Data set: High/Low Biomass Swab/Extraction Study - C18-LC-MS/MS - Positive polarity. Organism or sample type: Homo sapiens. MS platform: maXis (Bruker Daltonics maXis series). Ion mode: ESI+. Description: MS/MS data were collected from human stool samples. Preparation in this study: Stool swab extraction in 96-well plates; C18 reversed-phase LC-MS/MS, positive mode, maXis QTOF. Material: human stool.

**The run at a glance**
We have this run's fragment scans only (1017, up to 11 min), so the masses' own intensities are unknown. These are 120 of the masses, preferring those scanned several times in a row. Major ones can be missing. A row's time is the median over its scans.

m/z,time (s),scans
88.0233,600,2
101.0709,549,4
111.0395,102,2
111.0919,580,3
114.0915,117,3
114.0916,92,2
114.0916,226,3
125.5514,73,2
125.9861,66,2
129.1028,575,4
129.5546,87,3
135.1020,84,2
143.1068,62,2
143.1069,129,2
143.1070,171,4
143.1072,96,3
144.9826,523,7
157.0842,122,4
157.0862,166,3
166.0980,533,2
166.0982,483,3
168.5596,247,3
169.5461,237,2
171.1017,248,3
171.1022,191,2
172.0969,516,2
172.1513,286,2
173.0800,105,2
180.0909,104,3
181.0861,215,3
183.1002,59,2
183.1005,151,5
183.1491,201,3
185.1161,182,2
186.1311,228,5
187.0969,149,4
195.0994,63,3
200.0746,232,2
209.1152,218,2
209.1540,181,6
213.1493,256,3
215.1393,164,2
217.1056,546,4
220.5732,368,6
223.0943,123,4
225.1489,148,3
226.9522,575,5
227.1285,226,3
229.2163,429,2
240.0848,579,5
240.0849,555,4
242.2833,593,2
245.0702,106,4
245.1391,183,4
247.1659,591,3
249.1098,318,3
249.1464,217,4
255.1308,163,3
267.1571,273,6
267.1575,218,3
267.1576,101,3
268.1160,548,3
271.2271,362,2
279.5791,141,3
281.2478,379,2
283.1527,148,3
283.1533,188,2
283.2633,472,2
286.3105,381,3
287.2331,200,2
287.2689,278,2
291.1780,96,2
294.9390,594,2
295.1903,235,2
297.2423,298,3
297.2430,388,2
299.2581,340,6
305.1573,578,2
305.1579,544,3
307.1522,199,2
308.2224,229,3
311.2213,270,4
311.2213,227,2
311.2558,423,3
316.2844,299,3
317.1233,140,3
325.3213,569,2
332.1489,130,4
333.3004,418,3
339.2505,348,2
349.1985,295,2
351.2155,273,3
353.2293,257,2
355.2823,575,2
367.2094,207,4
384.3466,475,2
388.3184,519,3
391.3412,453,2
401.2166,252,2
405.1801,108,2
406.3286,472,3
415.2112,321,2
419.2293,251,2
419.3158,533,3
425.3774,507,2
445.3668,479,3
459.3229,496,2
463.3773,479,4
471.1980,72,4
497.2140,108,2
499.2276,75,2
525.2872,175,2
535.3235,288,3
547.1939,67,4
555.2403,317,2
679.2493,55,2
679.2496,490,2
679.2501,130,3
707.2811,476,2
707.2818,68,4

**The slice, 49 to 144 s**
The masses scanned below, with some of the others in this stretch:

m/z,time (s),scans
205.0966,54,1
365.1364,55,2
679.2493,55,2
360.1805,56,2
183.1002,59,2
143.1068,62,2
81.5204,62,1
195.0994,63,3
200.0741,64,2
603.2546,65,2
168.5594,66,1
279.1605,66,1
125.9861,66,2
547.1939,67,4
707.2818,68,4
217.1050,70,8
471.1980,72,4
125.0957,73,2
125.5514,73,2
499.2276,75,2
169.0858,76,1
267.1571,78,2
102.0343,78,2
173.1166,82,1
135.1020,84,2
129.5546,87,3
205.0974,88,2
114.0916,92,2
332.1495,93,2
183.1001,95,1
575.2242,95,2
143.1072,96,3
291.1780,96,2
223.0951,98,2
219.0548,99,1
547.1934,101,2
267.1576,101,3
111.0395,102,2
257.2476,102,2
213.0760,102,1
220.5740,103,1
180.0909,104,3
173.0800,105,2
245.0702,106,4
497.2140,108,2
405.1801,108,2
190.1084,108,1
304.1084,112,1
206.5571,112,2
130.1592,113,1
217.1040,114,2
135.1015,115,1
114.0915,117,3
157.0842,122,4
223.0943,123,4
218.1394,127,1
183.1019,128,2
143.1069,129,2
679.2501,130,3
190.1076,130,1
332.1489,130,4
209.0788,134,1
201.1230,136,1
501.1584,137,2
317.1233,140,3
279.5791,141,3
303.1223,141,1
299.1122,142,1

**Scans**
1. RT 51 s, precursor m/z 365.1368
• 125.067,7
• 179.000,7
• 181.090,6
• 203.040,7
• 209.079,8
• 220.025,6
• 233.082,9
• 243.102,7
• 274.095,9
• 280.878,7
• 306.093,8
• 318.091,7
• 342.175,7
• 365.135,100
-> Ion formula C20H22NaO5+; adduct and structure open. This ion alone may not settle the call.

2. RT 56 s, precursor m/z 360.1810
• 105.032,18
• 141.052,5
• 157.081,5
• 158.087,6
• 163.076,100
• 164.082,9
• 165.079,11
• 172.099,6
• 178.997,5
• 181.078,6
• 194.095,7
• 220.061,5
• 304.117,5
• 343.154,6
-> Ion formula probably C20H26NO5+. (p = 0.54).
Annotated peaks:
- m/z 343.154 C20H23O5+ (loss of NH3)
- m/z 304.117 C16H18NO5+ (loss of C4H8)
- m/z 220.061 C11H10NO4+ (loss of C9H16O)
- m/z 194.095 C14H12N+ (loss of C6H14O5)
- m/z 172.099 C8H14NO3+ (loss of C12H12O2)
- m/z 163.076 C10H11O2+ (loss of C10H15NO3)
- m/z 105.032 C7H5O+

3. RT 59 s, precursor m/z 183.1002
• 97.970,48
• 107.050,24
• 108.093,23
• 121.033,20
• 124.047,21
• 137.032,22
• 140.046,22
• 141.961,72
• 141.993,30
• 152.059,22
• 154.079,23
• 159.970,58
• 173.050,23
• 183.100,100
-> Precursor loses CH5N to 152.059. No formula scored well. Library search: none.

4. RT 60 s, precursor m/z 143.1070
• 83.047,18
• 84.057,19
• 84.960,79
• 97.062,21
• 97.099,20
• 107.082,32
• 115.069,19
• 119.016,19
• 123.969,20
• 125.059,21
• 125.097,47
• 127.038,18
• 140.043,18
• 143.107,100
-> Ion formula C8H15O2+; adduct and structure open. Much of the strong signal is not assigned to this ion.

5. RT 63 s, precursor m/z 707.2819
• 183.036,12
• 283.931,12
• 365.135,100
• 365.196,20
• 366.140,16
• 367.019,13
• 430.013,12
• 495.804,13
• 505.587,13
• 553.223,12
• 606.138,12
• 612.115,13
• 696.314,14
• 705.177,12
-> Ion formula probably C40H44NaO10+. This ion alone may not settle the call.

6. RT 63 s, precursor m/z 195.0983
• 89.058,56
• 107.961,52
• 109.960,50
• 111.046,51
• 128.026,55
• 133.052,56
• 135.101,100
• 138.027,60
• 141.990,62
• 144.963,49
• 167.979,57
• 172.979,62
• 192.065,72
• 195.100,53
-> Ion formula probably C9H16NaO3+. This ion alone may not settle the call. Much of the strong signal is not assigned to this ion.

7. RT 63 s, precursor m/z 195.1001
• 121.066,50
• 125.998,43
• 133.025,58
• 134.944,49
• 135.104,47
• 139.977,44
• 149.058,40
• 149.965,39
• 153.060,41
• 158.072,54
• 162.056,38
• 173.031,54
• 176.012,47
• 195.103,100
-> Precursor loses C2H6O to 149.058. Small ions: 121.066 C8H9O+. No formula scored well. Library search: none.

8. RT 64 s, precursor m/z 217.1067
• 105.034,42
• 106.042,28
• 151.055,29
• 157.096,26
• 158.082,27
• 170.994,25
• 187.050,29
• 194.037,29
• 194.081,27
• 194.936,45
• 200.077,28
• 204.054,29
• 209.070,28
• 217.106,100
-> Ion formula probably C10H17O5+. This ion alone may not settle the call. Much of the strong signal is not assigned to this ion.

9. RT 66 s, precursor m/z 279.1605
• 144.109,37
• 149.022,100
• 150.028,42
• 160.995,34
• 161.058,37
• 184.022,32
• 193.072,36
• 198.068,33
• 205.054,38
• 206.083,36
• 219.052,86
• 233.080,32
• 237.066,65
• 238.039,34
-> Ion formula probably C16H23O4+. Much of the strong signal is not assigned to this ion.

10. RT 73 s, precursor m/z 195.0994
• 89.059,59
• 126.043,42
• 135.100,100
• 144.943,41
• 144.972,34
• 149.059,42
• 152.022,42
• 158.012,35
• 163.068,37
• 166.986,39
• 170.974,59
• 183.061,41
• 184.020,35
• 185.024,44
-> Ion formula probably C9H16NaO3+. This ion alone may not settle the call. Much of the strong signal is not assigned to this ion.

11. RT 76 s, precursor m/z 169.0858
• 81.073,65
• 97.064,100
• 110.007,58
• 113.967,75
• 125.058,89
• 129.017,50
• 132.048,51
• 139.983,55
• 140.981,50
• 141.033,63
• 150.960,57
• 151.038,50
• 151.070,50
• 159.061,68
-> Ion formula probably C9H13O3+. Much of the strong signal is not assigned to this ion.

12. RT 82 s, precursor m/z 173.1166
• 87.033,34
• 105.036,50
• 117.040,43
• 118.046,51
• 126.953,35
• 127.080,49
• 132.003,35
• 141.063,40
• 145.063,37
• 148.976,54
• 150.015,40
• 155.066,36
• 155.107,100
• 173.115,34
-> Ion formula probably C9H17O3+. This scan alone may not settle the call. Much of the strong signal is not assigned to this ion.

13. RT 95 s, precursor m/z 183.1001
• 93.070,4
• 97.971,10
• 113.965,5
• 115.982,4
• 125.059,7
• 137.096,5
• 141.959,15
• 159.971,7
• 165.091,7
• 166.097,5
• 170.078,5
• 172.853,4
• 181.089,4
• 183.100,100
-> Small ions: 93.070 C7H9+. No formula scored well. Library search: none.

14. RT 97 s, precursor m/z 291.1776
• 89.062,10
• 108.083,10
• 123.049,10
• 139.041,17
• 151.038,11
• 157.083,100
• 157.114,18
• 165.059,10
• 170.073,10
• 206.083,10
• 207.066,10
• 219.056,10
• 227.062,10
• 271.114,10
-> [2M+Na]+ of C6H14O3, probably 2-(2-Ethoxyethoxy)ethanol, CCOCCOCCO. (p = 0.71). Likely class: Organooxygen compounds. This ion alone may not settle the call.
Annotated peaks:
- m/z 157.083 C6H14NaO3+ (loss of C6H14O3)

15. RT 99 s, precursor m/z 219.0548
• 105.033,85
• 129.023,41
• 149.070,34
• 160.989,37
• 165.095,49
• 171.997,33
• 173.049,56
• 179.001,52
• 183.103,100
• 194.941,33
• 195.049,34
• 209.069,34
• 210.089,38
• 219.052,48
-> Precursor loses CH2O2 to 173.049. No formula scored well. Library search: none.

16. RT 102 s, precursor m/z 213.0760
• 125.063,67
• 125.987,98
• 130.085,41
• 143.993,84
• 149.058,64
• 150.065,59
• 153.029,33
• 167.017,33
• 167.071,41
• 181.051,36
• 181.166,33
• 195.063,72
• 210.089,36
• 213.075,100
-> Ion formula probably C10H13O5+. Much of the strong signal is not assigned to this ion.

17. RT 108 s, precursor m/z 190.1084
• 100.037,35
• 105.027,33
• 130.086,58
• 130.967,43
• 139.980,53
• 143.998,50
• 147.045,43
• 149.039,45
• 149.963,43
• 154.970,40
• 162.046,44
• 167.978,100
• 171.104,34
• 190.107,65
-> Ion formula C8H16NO4+; adduct and structure open. This scan alone may not settle the call. Much of the strong signal is not assigned to this ion.

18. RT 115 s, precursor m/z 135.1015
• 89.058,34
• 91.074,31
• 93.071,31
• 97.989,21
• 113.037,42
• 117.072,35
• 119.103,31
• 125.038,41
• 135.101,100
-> Ion formula C6H15O3+; adduct and structure open. This scan alone may not settle the call.

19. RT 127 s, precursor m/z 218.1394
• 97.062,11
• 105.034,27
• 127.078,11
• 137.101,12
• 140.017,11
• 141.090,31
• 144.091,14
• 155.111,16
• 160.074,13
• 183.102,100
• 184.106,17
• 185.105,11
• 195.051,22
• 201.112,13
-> Ion formula C10H20NO4+; adduct and structure open.

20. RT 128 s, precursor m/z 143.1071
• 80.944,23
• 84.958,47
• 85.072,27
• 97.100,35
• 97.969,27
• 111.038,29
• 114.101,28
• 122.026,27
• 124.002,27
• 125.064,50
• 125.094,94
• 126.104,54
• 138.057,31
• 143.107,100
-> Ion formula C8H15O2+; adduct and structure open. Much of the strong signal is not assigned to this ion.

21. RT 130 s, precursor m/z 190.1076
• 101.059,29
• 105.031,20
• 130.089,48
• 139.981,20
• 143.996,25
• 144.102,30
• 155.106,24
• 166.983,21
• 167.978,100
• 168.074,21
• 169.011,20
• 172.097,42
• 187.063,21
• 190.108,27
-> Ion formula probably C8H16NO4+. Much of the strong signal is not assigned to this ion.

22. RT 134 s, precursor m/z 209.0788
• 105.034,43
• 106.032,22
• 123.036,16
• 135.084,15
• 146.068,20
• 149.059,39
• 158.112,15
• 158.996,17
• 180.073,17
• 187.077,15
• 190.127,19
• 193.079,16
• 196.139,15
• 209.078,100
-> Ion formula probably C9H14NaO4+. This ion alone may not settle the call. Much of the strong signal is not assigned to this ion.

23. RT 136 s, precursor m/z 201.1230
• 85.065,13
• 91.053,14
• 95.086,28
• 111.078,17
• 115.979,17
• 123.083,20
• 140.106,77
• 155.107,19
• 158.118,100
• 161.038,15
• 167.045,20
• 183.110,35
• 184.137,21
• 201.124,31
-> Ion formula probably C9H17N2O3+.

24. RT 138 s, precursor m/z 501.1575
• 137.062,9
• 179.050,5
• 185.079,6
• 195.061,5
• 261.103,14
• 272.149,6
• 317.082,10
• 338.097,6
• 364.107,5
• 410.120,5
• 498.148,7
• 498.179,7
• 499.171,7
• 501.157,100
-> Ion formula probably C20H30NaO13+. This ion alone may not settle the call.

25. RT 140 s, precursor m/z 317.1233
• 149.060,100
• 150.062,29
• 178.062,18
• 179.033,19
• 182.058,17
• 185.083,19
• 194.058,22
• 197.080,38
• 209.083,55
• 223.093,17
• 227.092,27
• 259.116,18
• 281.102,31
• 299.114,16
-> C14H21O8+; most likely C14H20O8 as [M+H]+. No structure assigned. (p = 0.86).
Annotated peaks:
- m/z 299.114 C14H19O7+ (loss of H2O)
- m/z 281.102 C14H17O6+ (loss of 2 H2O)
- m/z 259.116 C12H19O6+ (loss of C2H2O2)
- m/z 227.092 C11H15O5+ (loss of C3H6O3)
- m/z 197.080 C10H13O4+ (loss of C4H8O4)
- m/z 149.060 C9H9O2+ (loss of C5H12O6)

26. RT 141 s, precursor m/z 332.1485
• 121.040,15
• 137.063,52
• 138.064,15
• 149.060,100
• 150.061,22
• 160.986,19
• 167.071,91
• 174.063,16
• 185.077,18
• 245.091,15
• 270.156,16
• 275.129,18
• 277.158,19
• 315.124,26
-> Ion formula probably C18H22NO5+. This scan alone may not settle the call. Much of the strong signal is not assigned to this ion.

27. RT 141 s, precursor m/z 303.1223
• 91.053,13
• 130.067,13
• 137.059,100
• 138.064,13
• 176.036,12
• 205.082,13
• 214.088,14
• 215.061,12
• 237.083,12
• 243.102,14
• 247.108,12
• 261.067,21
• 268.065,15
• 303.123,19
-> Ion formula probably C17H19O5+. This scan alone may not settle the call. Much of the strong signal is not assigned to this ion.

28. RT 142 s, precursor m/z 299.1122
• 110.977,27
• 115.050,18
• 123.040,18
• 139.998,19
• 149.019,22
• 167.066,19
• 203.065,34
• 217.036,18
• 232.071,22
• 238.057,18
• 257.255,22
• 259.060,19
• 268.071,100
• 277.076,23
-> Precursor loses CH5N to 268.071. No formula scored well. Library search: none.

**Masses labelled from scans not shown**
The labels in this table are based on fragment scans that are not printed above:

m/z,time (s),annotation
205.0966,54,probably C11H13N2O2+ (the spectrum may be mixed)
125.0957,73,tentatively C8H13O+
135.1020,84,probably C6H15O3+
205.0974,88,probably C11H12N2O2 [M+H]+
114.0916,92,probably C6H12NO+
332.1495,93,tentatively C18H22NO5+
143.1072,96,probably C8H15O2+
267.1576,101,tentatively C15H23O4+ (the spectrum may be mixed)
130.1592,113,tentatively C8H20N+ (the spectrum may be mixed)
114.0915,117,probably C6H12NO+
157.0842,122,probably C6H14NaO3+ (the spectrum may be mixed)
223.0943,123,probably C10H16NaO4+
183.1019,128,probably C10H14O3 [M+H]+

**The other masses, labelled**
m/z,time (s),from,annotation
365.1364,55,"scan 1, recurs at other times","probably C20H22NaO5+ (perhaps background, or a peak's tail)"
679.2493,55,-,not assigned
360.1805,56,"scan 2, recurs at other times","tentatively C20H26NO5+ (perhaps background, or a peak's tail)"
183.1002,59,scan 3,not assigned
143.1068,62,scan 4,probably C8H15O2+ (the spectrum may be mixed)
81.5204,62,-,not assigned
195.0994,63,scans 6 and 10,tentatively C9H16NaO3+ (the spectrum may be mixed)
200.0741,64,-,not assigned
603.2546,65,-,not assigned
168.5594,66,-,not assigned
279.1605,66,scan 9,tentatively C16H23O4+ (the spectrum may be mixed)
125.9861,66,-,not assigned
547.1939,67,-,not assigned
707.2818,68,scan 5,tentatively C40H44NaO10+
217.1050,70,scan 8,tentatively C10H17O5+ (the spectrum may be mixed)
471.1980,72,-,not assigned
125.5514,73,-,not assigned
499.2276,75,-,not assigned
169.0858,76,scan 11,tentatively C9H13O3+ (the spectrum may be mixed)
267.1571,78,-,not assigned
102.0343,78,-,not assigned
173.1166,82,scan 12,tentatively C9H17O3+ (the spectrum may be mixed)
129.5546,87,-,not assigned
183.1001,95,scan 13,not assigned
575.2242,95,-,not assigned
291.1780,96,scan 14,"likely 2-(2-Ethoxyethoxy)ethanol, C6H14O3 [2M+Na]+, usually a lab contaminant"
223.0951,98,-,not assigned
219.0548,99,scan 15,not assigned
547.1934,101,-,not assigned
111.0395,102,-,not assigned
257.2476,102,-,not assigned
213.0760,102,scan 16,tentatively C10H13O5+ (the spectrum may be mixed)
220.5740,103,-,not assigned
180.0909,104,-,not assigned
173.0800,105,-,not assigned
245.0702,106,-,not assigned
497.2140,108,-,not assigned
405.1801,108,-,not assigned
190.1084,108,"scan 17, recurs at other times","probably C8H16NO4+ (the spectrum may be mixed) (perhaps background, or a peak's tail)"
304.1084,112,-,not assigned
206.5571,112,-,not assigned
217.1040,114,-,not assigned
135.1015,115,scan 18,probably C6H15O3+
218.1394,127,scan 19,probably C10H20NO4+
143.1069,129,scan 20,probably C8H15O2+ (the spectrum may be mixed)
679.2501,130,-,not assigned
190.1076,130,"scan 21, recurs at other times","tentatively C8H16NO4+ (the spectrum may be mixed) (perhaps background, or a peak's tail)"
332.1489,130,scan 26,tentatively C18H22NO5+ (the spectrum may be mixed)
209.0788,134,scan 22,tentatively C9H14NaO4+ (the spectrum may be mixed)
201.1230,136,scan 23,tentatively C9H17N2O3+
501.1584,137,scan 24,tentatively C20H30NaO13+
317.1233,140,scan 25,probably C14H20O8 [M+H]+
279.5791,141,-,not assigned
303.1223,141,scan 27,tentatively C17H19O5+ (the spectrum may be mixed)
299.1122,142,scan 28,not assigned